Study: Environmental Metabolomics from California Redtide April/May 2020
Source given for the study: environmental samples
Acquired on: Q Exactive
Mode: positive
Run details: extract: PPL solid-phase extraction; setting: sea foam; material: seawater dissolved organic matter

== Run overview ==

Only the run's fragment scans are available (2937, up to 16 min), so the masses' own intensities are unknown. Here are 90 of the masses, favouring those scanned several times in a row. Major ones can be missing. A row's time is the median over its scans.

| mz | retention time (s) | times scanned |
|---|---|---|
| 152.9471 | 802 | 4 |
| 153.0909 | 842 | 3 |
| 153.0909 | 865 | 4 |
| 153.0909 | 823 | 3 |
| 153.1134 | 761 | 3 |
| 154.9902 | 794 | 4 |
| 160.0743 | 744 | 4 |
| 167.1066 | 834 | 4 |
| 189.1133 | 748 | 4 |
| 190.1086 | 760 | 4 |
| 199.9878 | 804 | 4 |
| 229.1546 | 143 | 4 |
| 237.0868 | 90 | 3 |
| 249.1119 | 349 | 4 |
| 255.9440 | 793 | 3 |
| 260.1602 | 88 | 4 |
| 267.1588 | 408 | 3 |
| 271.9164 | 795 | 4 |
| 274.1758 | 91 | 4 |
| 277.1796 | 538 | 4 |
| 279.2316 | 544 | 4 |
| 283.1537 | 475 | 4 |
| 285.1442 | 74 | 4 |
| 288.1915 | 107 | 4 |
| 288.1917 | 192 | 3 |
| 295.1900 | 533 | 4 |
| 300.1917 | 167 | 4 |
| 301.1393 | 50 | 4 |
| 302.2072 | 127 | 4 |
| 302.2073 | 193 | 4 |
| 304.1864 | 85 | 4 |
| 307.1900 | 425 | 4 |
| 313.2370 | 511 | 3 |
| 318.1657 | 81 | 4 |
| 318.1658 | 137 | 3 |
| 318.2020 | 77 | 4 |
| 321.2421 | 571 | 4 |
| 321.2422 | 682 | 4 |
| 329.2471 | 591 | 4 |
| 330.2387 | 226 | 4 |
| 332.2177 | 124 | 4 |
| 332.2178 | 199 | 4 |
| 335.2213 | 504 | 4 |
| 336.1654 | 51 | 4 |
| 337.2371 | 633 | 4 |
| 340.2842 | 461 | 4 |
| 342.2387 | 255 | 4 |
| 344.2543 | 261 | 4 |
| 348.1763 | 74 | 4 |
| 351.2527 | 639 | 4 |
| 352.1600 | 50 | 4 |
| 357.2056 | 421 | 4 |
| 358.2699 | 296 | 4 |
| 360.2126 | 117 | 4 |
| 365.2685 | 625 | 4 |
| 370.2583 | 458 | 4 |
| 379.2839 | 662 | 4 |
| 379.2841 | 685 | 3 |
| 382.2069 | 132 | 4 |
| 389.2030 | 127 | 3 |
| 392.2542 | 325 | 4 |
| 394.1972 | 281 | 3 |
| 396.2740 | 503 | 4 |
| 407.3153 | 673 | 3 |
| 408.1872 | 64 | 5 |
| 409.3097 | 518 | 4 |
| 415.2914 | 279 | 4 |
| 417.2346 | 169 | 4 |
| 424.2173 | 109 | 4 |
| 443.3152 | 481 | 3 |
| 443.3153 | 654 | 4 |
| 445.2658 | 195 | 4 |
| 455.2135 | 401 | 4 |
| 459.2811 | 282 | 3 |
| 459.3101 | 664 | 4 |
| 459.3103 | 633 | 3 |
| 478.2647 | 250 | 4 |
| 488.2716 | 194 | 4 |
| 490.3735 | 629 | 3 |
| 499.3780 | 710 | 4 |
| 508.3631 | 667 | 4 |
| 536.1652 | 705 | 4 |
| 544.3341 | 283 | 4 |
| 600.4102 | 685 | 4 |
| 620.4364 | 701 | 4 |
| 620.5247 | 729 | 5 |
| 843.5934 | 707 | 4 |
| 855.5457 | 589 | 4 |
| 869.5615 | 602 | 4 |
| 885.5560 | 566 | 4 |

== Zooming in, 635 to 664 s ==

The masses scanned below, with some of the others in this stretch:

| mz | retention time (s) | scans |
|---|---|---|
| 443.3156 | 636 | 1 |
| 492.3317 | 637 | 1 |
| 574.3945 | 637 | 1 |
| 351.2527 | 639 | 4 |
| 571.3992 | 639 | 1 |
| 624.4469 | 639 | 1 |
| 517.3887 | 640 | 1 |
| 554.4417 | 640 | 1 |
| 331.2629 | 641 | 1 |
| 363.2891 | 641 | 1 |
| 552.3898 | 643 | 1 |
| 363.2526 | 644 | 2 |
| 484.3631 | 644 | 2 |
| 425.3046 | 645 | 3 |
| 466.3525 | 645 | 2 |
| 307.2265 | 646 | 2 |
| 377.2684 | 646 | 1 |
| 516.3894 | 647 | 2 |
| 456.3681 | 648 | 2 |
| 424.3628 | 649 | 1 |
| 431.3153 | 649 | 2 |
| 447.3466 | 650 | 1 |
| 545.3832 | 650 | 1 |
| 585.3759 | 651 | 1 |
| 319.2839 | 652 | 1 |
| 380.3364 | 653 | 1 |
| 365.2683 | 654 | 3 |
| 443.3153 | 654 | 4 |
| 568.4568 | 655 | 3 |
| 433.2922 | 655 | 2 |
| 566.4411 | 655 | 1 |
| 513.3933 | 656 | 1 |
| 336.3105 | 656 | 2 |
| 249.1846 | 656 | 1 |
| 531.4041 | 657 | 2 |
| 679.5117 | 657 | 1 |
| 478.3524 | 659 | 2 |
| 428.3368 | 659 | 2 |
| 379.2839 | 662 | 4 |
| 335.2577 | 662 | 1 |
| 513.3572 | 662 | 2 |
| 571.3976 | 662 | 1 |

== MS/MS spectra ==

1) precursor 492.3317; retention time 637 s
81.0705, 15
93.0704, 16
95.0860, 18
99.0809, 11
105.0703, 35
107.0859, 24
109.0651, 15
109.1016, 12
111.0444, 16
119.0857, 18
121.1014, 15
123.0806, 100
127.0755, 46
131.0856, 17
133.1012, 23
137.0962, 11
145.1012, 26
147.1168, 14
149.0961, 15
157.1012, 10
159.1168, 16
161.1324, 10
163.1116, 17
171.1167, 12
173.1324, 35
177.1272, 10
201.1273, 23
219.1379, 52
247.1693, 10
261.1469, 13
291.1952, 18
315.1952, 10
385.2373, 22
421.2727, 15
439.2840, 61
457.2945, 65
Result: Best ion formula, uncertain: C28H46NO6+. The call may need more than this one scan. (p = 0.66).
Assigned peaks: 457.2945: C28H41O5+ (loss of H2O + NH3); 439.2840: C28H39O4+ (loss of 2 H2O + NH3); 315.1952: C20H27O3+; 291.1952: C18H27O3+; 247.1693: C16H23O2+; 219.1379: C14H19O2+; 201.1273: C14H17O+; 177.1272: C12H17O+; 173.1324: C13H17+; 171.1167: C13H15+; 163.1116: C11H15O+; 161.1324: C12H17+; 159.1168: C12H15+; 157.1012: C12H13+; 149.0961: C10H13O+; 147.1168: C11H15+; 137.0962: C9H13O+; 127.0755: C7H11O2+; 119.0857: C9H11+; 111.0444: C6H7O2+; 109.1016: C8H13+; 109.0651: C7H9O+; 107.0859: C8H11+; 105.0703: C8H9+; 99.0809: C6H11O+; 95.0860: C7H11+; 93.0704: C7H9+; 81.0705: C6H9+

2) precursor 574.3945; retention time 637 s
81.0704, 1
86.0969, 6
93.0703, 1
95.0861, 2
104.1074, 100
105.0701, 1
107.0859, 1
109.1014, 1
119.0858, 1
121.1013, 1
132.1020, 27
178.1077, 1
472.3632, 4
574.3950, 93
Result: Candidate ion formulas, none certain: C30H56NO9+, score 0.85. Under C30H56NO9+: fragment formulas: 472.3632 C26H50NO6+, 132.1020 C6H14NO2+, 104.1074 C5H14NO+, 86.0969 C5H12N+.

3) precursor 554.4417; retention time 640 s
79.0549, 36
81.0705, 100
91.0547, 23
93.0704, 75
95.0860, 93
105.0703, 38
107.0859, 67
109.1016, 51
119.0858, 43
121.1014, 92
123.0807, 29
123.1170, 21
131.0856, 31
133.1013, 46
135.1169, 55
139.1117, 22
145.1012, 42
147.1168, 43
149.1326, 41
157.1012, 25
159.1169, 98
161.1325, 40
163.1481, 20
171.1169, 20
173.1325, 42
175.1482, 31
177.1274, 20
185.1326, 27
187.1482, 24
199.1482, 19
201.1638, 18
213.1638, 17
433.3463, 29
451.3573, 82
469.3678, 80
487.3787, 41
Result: Best ion formula, uncertain: C32H60NO6+. The call may need more than this one scan. (p = 0.58).
Assigned peaks: 487.3787: C31H51O4+; 469.3678: C31H49O3+; 451.3573: C31H47O2+; 213.1638: C16H21+; 201.1638: C15H21+; 199.1482: C15H19+; 187.1482: C14H19+; 185.1326: C14H17+; 177.1274: C12H17O+; 175.1482: C13H19+; 173.1325: C13H17+; 171.1169: C13H15+; 163.1481: C12H19+; 161.1325: C12H17+; 159.1169: C12H15+; 157.1012: C12H13+; 149.1326: C11H17+; 147.1168: C11H15+; 139.1117: C9H15O+; 135.1169: C10H15+; 123.1170: C9H15+; 119.0858: C9H11+; 109.1016: C8H13+; 107.0859: C8H11+; 105.0703: C8H9+; 95.0860: C7H11+; 93.0704: C7H9+; 91.0547: C7H7+; 81.0705: C6H9+; 79.0549: C6H7+

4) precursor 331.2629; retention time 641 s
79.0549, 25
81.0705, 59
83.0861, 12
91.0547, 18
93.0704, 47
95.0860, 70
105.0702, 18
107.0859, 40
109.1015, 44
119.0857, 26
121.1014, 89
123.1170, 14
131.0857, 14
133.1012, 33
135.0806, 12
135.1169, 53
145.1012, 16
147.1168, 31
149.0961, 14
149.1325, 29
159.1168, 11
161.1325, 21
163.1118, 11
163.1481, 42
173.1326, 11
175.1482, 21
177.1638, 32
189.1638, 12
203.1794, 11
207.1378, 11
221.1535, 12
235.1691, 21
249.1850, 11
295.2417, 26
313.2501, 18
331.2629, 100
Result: Tentatively the lipid FA 22:4;O (C22H36O3, [M+H-H2O]+). (p = 0.81).
Assigned peaks: 331.2629: C22H35O2+ precursor; 295.2417: C22H31+ (loss of 2 H2O); 249.1850: C16H25O2+ (loss of C6H10); 235.1691: C15H23O2+ (loss of C7H12); 221.1535: C14H21O2+; 207.1378: C13H19O2+; 203.1794: C15H23+; 189.1638: C14H21+; 177.1638: C13H21+; 175.1482: C13H19+; 173.1326: C13H17+; 163.1481: C12H19+; 163.1118: C11H15O+; 161.1325: C12H17+; 159.1168: C12H15+; 149.1325: C11H17+; 149.0961: C10H13O+; 147.1168: C11H15+; 135.1169: C10H15+; 135.0806: C9H11O+; 123.1170: C9H15+; 119.0857: C9H11+; 109.1015: C8H13+; 107.0859: C8H11+; 105.0702: C8H9+; 95.0860: C7H11+; 93.0704: C7H9+; 91.0547: C7H7+; 83.0861: C6H11+; 81.0705: C6H9+; 79.0549: C6H7+

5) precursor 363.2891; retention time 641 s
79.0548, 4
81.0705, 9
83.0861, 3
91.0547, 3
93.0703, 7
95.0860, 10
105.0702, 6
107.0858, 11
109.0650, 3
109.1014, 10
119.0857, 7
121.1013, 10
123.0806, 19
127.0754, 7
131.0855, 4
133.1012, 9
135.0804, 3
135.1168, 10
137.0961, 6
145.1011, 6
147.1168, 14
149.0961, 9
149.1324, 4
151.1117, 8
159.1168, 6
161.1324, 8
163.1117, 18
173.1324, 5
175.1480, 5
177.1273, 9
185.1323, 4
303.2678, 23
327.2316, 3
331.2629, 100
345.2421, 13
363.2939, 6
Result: Composition C23H39O3+; not identified further. (p = 1.00).
Assigned peaks: 363.2939: C23H39O3+ precursor; 331.2629: C22H35O2+ (loss of CH4O); 303.2678: C21H35O+ (loss of C2H4O2); 177.1273: C12H17O+; 175.1480: C13H19+; 173.1324: C13H17+; 163.1117: C11H15O+; 161.1324: C12H17+; 159.1168: C12H15+; 151.1117: C10H15O+; 149.0961: C10H13O+; 147.1168: C11H15+; 137.0961: C9H13O+; 135.1168: C10H15+; 127.0754: C7H11O2+; 119.0857: C9H11+; 109.1014: C8H13+; 107.0858: C8H11+; 105.0702: C8H9+; 95.0860: C7H11+; 93.0703: C7H9+; 81.0705: C6H9+

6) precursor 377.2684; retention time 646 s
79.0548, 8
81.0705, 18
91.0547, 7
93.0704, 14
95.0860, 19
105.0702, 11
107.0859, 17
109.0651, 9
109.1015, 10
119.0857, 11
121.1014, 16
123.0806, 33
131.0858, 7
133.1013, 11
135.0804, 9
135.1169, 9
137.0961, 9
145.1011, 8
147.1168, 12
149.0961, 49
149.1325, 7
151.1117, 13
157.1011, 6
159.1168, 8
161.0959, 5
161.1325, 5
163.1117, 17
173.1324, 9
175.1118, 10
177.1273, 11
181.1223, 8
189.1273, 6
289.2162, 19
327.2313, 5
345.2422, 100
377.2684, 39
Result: Composition C23H37O4+; not identified further. (p = 1.00).
Assigned peaks: 377.2684: C23H37O4+ precursor; 345.2422: C22H33O3+ (loss of CH4O); 327.2313: C22H31O2+; 289.2162: C19H29O2+ (loss of C4H8O2); 189.1273: C13H17O+; 181.1223: C11H17O2+; 177.1273: C12H17O+; 175.1118: C12H15O+; 173.1324: C13H17+; 163.1117: C11H15O+; 161.1325: C12H17+; 161.0959: C11H13O+; 159.1168: C12H15+; 157.1011: C12H13+; 151.1117: C10H15O+; 149.1325: C11H17+; 149.0961: C10H13O+; 147.1168: C11H15+; 137.0961: C9H13O+; 135.1169: C10H15+; 135.0804: C9H11O+; 119.0857: C9H11+; 109.1015: C8H13+; 109.0651: C7H9O+; 107.0859: C8H11+; 105.0702: C8H9+; 95.0860: C7H11+; 93.0704: C7H9+; 91.0547: C7H7+; 81.0705: C6H9+; 79.0548: C6H7+

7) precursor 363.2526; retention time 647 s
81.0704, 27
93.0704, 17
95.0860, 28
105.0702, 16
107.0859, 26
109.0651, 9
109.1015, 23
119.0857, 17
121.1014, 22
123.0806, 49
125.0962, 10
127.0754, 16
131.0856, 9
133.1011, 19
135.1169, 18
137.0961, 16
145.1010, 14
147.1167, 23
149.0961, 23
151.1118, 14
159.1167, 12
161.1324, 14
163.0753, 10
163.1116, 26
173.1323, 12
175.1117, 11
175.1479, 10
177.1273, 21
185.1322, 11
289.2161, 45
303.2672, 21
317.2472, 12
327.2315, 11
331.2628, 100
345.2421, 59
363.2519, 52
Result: Composition C22H35O4+; not identified further. (p = 0.99).
Assigned peaks: 363.2519: C22H35O4+ precursor; 345.2421: C22H33O3+ (loss of H2O); 327.2315: C22H31O2+ (loss of 2 H2O); 317.2472: C21H33O2+ (loss of CH2O2); 289.2161: C19H29O2+ (loss of C3H6O2); 185.1322: C14H17+; 177.1273: C12H17O+; 175.1479: C13H19+; 175.1117: C12H15O+; 173.1323: C13H17+; 163.1116: C11H15O+; 163.0753: C10H11O2+; 161.1324: C12H17+; 159.1167: C12H15+; 151.1118: C10H15O+; 149.0961: C10H13O+; 147.1167: C11H15+; 137.0961: C9H13O+; 135.1169: C10H15+; 127.0754: C7H11O2+; 125.0962: C8H13O+; 119.0857: C9H11+; 109.1015: C8H13+; 109.0651: C7H9O+; 107.0859: C8H11+; 105.0702: C8H9+; 95.0860: C7H11+; 93.0704: C7H9+; 81.0704: C6H9+

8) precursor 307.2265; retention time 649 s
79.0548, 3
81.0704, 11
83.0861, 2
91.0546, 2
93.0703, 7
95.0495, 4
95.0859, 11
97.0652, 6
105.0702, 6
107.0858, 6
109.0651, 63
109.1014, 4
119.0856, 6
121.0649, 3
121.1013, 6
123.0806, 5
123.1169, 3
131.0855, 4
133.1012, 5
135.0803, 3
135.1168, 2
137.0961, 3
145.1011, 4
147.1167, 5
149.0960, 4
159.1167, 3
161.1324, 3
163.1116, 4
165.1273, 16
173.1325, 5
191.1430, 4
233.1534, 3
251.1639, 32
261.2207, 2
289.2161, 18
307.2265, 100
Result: Composition C19H31O3+; not identified further. (p = 1.00).
Assigned peaks: 307.2265: C19H31O3+ precursor; 289.2161: C19H29O2+ (loss of H2O); 251.1639: C15H23O3+ (loss of C4H8); 233.1534: C15H21O2+ (loss of C4H10O); 191.1430: C13H19O+; 173.1325: C13H17+; 165.1273: C11H17O+; 163.1116: C11H15O+; 161.1324: C12H17+; 159.1167: C12H15+; 149.0960: C10H13O+; 147.1167: C11H15+; 137.0961: C9H13O+; 135.0803: C9H11O+; 123.1169: C9H15+; 119.0856: C9H11+; 109.1014: C8H13+; 109.0651: C7H9O+; 107.0858: C8H11+; 105.0702: C8H9+; 97.0652: C6H9O+; 95.0859: C7H11+; 95.0495: C6H7O+; 93.0703: C7H9+; 81.0704: C6H9+; 79.0548: C6H7+

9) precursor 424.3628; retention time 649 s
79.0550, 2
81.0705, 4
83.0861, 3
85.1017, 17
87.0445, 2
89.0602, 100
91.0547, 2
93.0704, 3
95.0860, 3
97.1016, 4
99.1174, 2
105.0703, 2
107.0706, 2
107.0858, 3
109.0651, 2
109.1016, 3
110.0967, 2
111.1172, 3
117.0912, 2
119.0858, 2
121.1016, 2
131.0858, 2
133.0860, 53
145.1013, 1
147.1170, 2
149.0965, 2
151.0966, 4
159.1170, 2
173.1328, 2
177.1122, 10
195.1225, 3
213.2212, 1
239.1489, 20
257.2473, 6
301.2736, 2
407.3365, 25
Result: [M+NH4]+ of C22H46O6; probably Laureth-5, CCCCCCCCCCCCOCCOCCOCCOCCOCCO or a near isomer. (p = 0.81). Likely class: Organooxygen compounds.
Assigned peaks: 407.3365: C22H47O6+ (loss of NH3); 239.1489: C10H23O6+; 151.0966: C6H15O4+; 97.1016: C7H13+; 85.1017: C6H13+

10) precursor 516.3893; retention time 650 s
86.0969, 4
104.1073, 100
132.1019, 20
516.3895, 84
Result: [M+H]+ of C28H53NO7; a weak lead is LDGCC 18:1, CCCCCCCCC=CCCCCCCCC(=O)OCC(O)COC(OCC[N+](C)(C)C)C(=O)[O-] or something close to it. (p = 0.63).
Assigned peaks: 516.3895: C28H54NO7+ precursor; 132.1019: C6H14NO2+; 104.1073: C5H14NO+

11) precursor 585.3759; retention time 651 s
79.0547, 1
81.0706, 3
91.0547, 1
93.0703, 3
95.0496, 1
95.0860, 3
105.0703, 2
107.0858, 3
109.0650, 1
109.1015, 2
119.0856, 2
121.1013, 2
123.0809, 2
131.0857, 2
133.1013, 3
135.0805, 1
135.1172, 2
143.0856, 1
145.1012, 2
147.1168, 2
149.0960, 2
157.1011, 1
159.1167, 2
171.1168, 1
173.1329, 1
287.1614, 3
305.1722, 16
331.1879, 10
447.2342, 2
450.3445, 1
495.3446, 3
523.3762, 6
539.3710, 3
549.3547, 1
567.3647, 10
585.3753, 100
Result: Best ion formula, uncertain: C33H54NaO7+. (p = 0.82).
Assigned peaks: 585.3753: C33H54NaO7+ precursor; 567.3647: C33H52NaO6+ (loss of H2O); 539.3710: C32H52NaO5+ (loss of CH2O2); 523.3762: C32H52NaO4+ (loss of CH2O3); 495.3446: C30H48NaO4+ (loss of C3H6O3); 331.1879: C18H28NaO4+; 305.1722: C16H26NaO4+; 287.1614: C16H24NaO3+; 173.1329: C13H17+; 171.1168: C13H15+; 159.1167: C12H15+; 157.1011: C12H13+; 149.0960: C10H13O+; 147.1168: C11H15+; 143.0856: C11H11+; 135.1172: C10H15+; 135.0805: C9H11O+; 119.0856: C9H11+; 109.1015: C8H13+; 109.0650: C7H9O+; 107.0858: C8H11+; 105.0703: C8H9+; 95.0860: C7H11+; 95.0496: C6H7O+; 93.0703: C7H9+; 91.0547: C7H7+; 81.0706: C6H9+; 79.0547: C6H7+

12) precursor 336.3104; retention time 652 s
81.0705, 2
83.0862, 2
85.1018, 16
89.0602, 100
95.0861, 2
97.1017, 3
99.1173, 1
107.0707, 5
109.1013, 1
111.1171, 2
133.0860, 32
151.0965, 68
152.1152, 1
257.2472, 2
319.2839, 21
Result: [M+NH4]+ of C18H38O4; probably Triethylene Glycol Monododecyl Ether, CCCCCCCCCCCCOCCOCCOCCO or a near isomer. (p = 0.72). Likely class: Organooxygen compounds.
Assigned peaks: 319.2839: C18H39O4+ (loss of NH3); 151.0965: C6H15O4+; 107.0707: C4H11O3+; 85.1018: C6H13+

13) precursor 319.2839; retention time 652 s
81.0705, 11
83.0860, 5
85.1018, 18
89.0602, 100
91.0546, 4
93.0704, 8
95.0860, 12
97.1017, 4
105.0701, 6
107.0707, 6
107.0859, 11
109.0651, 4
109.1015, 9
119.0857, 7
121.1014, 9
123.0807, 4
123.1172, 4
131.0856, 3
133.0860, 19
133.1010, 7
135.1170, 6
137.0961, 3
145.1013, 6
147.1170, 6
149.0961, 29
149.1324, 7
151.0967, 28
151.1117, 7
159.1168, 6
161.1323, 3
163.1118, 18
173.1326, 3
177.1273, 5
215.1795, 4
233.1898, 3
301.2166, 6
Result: Elutes with scan 12, and together they fit one molecule, C18H38O4, as [M+NH4]+ there and [M+H]+ here. The ion is then C18H39O4+.
Assigned peaks: 151.1117: C10H15O+; 151.0967: C6H15O4+; 149.1324: C11H17+; 147.1170: C11H15+; 135.1170: C10H15+; 119.0857: C9H11+; 109.1015: C8H13+; 109.0651: C7H9O+; 107.0859: C8H11+; 107.0707: C4H11O3+; 105.0701: C8H9+; 97.1017: C7H13+; 95.0860: C7H11+; 93.0704: C7H9+; 85.1018: C6H13+; 83.0860: C6H11+; 81.0705: C6H9+
Ranked candidates for C18H38O4 [M+H]+: Triethylene Glycol Monododecyl Ether, CCCCCCCCCCCCOCCOCCOCCO: 0.13; not listed: 0.87

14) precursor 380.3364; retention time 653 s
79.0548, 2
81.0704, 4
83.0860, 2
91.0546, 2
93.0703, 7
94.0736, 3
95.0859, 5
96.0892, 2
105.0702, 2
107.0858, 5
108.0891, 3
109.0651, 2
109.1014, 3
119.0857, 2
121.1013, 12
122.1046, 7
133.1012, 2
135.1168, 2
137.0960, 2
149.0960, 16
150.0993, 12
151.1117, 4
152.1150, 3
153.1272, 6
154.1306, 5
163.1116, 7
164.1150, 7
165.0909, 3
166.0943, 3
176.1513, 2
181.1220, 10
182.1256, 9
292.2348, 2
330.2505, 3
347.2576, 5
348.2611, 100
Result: Composition C20H46NO5+; not identified further. A better scan would help confirm this. Much of the strong signal is not assigned to this ion.

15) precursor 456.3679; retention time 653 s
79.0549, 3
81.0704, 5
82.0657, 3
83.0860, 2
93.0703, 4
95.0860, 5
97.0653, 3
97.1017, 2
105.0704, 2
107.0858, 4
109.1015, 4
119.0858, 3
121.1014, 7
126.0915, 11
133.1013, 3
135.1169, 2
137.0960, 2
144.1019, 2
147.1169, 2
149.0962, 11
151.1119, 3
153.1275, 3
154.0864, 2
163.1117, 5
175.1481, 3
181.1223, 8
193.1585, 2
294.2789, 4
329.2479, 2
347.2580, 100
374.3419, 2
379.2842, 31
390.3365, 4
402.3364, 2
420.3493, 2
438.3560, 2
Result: Composition C26H50NO5+; not identified further. A better scan would help confirm this. Much of the strong signal is not assigned to this ion.

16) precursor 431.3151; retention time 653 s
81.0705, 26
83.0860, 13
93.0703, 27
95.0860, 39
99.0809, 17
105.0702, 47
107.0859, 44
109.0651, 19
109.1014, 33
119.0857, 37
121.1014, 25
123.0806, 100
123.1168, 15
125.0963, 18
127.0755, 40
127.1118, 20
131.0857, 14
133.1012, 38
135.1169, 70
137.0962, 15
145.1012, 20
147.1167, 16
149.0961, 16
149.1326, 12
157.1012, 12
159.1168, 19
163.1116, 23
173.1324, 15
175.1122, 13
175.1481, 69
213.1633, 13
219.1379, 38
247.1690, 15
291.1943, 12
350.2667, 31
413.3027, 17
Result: Composition C27H43O4+; not identified further. (p = 1.00).
Assigned peaks: 247.1690: C16H23O2+; 219.1379: C14H19O2+; 213.1633: C16H21+; 175.1481: C13H19+; 175.1122: C12H15O+; 173.1324: C13H17+; 163.1116: C11H15O+; 159.1168: C12H15+; 157.1012: C12H13+; 149.1326: C11H17+; 149.0961: C10H13O+; 147.1167: C11H15+; 137.0962: C9H13O+; 135.1169: C10H15+; 127.1118: C8H15O+; 127.0755: C7H11O2+; 125.0963: C8H13O+; 123.1168: C9H15+; 119.0857: C9H11+; 109.1014: C8H13+; 109.0651: C7H9O+; 107.0859: C8H11+; 105.0702: C8H9+; 99.0809: C6H11O+; 95.0860: C7H11+; 93.0703: C7H9+; 83.0860: C6H11+; 81.0705: C6H9+

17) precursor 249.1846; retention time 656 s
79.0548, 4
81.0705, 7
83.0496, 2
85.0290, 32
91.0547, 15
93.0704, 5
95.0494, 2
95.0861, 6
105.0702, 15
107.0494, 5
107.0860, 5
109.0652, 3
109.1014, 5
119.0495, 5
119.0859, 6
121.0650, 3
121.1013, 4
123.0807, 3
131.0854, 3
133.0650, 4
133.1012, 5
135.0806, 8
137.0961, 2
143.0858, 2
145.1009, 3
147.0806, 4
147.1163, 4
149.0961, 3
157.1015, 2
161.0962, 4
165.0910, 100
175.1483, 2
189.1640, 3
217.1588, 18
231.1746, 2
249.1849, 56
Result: Composition C16H25O2+; not identified further. (p = 1.00).
Assigned peaks: 249.1849: C16H25O2+ precursor; 217.1588: C15H21O+ (loss of CH4O); 165.0910: C10H13O2+ (loss of C6H12); 161.0962: C11H13O+ (loss of C5H12O); 147.1163: C11H15+; 135.0806: C9H11O+; 119.0859: C9H11+; 119.0495: C8H7O+; 109.1014: C8H13+; 107.0860: C8H11+; 107.0494: C7H7O+; 105.0702: C8H9+; 95.0861: C7H11+; 93.0704: C7H9+; 91.0547: C7H7+; 85.0290: C4H5O2+; 81.0705: C6H9+

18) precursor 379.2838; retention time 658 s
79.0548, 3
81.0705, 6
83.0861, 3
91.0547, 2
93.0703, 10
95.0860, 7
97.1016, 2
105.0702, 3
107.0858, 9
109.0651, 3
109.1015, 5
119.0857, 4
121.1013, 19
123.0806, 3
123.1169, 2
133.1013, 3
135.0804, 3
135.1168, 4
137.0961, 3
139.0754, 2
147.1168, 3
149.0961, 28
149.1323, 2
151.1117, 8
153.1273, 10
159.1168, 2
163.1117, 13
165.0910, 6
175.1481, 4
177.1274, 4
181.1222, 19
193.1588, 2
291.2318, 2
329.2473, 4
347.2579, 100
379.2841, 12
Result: Composition C23H39O4+; not identified further. (p = 0.99).
Assigned peaks: 379.2841: C23H39O4+ precursor; 347.2579: C22H35O3+ (loss of CH4O); 181.1222: C11H17O2+; 165.0910: C10H13O2+; 163.1117: C11H15O+; 153.1273: C10H17O+; 151.1117: C10H15O+; 149.0961: C10H13O+; 135.1168: C10H15+; 119.0857: C9H11+; 109.1015: C8H13+; 107.0858: C8H11+; 95.0860: C7H11+; 93.0703: C7H9+; 81.0705: C6H9+

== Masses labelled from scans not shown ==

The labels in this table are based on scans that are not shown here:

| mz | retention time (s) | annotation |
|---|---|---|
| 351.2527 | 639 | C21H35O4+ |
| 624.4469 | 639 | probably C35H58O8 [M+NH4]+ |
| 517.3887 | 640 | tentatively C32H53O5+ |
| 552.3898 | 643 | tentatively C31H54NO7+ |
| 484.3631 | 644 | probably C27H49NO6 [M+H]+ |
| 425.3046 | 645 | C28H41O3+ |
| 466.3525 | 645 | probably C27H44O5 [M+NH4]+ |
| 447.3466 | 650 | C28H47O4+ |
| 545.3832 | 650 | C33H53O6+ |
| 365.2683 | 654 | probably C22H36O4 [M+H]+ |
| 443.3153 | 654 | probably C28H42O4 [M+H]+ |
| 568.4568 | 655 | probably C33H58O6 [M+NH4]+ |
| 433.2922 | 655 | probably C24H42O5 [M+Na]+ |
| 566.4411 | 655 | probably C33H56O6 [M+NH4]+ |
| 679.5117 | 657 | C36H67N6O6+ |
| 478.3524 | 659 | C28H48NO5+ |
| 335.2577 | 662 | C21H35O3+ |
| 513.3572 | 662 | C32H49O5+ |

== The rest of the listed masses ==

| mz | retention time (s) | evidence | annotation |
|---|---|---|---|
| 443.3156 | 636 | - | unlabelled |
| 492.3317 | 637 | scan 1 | tentatively C28H46NO6+ |
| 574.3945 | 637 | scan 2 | unlabelled |
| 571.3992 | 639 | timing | probably [M+H-2H2O]+ of the molecule that gives 624.4469 (C35H58O8) |
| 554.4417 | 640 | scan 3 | tentatively C32H60NO6+ |
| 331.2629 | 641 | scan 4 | tentatively FA 22:4;O, C22H36O3 [M+H-H2O]+ |
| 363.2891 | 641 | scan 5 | C23H39O3+ |
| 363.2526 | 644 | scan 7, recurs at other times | C22H35O4+ (perhaps background, or a peak's tail) |
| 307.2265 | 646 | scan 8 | C19H31O3+ |
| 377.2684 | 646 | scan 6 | C23H37O4+ |
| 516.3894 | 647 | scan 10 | tentatively LDGCC 18:1 or an isomer, C28H53NO7 [M+H]+ |
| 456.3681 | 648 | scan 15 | probably C26H50NO5+ (the spectrum may be mixed) |
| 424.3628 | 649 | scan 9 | likely Laureth-5 or an isomer, C22H46O6 [M+NH4]+, usually a lab contaminant |
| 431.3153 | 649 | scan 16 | C27H43O4+ |
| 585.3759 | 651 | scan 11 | tentatively C33H54NaO7+ |
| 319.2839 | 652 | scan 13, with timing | probably [M+H]+ of the molecule that gives 336.3105 (likely Triethylene Glycol Monododecyl Ether or an isomer), usually a lab contaminant |
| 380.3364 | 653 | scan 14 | probably C20H46NO5+ (the spectrum may be mixed) |
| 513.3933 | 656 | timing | probably [M+H-2H2O]+ of the molecule that gives 566.4411 (C33H56O6) |
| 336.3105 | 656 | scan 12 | likely Triethylene Glycol Monododecyl Ether or an isomer, C18H38O4 [M+NH4]+, usually a lab contaminant |
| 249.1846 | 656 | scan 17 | C16H25O2+ |
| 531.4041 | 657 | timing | probably [M+H-H2O]+ of the molecule that gives 566.4411 (C33H56O6) |
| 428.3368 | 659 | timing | probably [M+NH4]+ of the molecule that gives 433.2922 (C24H42O5) |
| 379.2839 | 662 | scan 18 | C23H39O4+ |
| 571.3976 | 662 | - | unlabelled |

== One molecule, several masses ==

- At 639 s, 2 masses probably come from one molecule, C35H58O8: 624.4469 [M+NH4]+ and 571.3992 [M+H-2H2O]+.
- At 655 s, 2 masses probably come from one molecule, C24H42O5: 433.2922 [M+Na]+ and 428.3368 [M+NH4]+.
- At 655 s, 3 masses probably come from one molecule, C33H56O6: 566.4411 [M+NH4]+, 531.4041 [M+H-H2O]+ and 513.3933 [M+H-2H2O]+.
- At 656 s, 2 masses probably come from one molecule, likely Triethylene Glycol Monododecyl Ether or an isomer (C18H38O4), usually a lab contaminant: 336.3105 [M+NH4]+ and 319.2839 [M+H]+.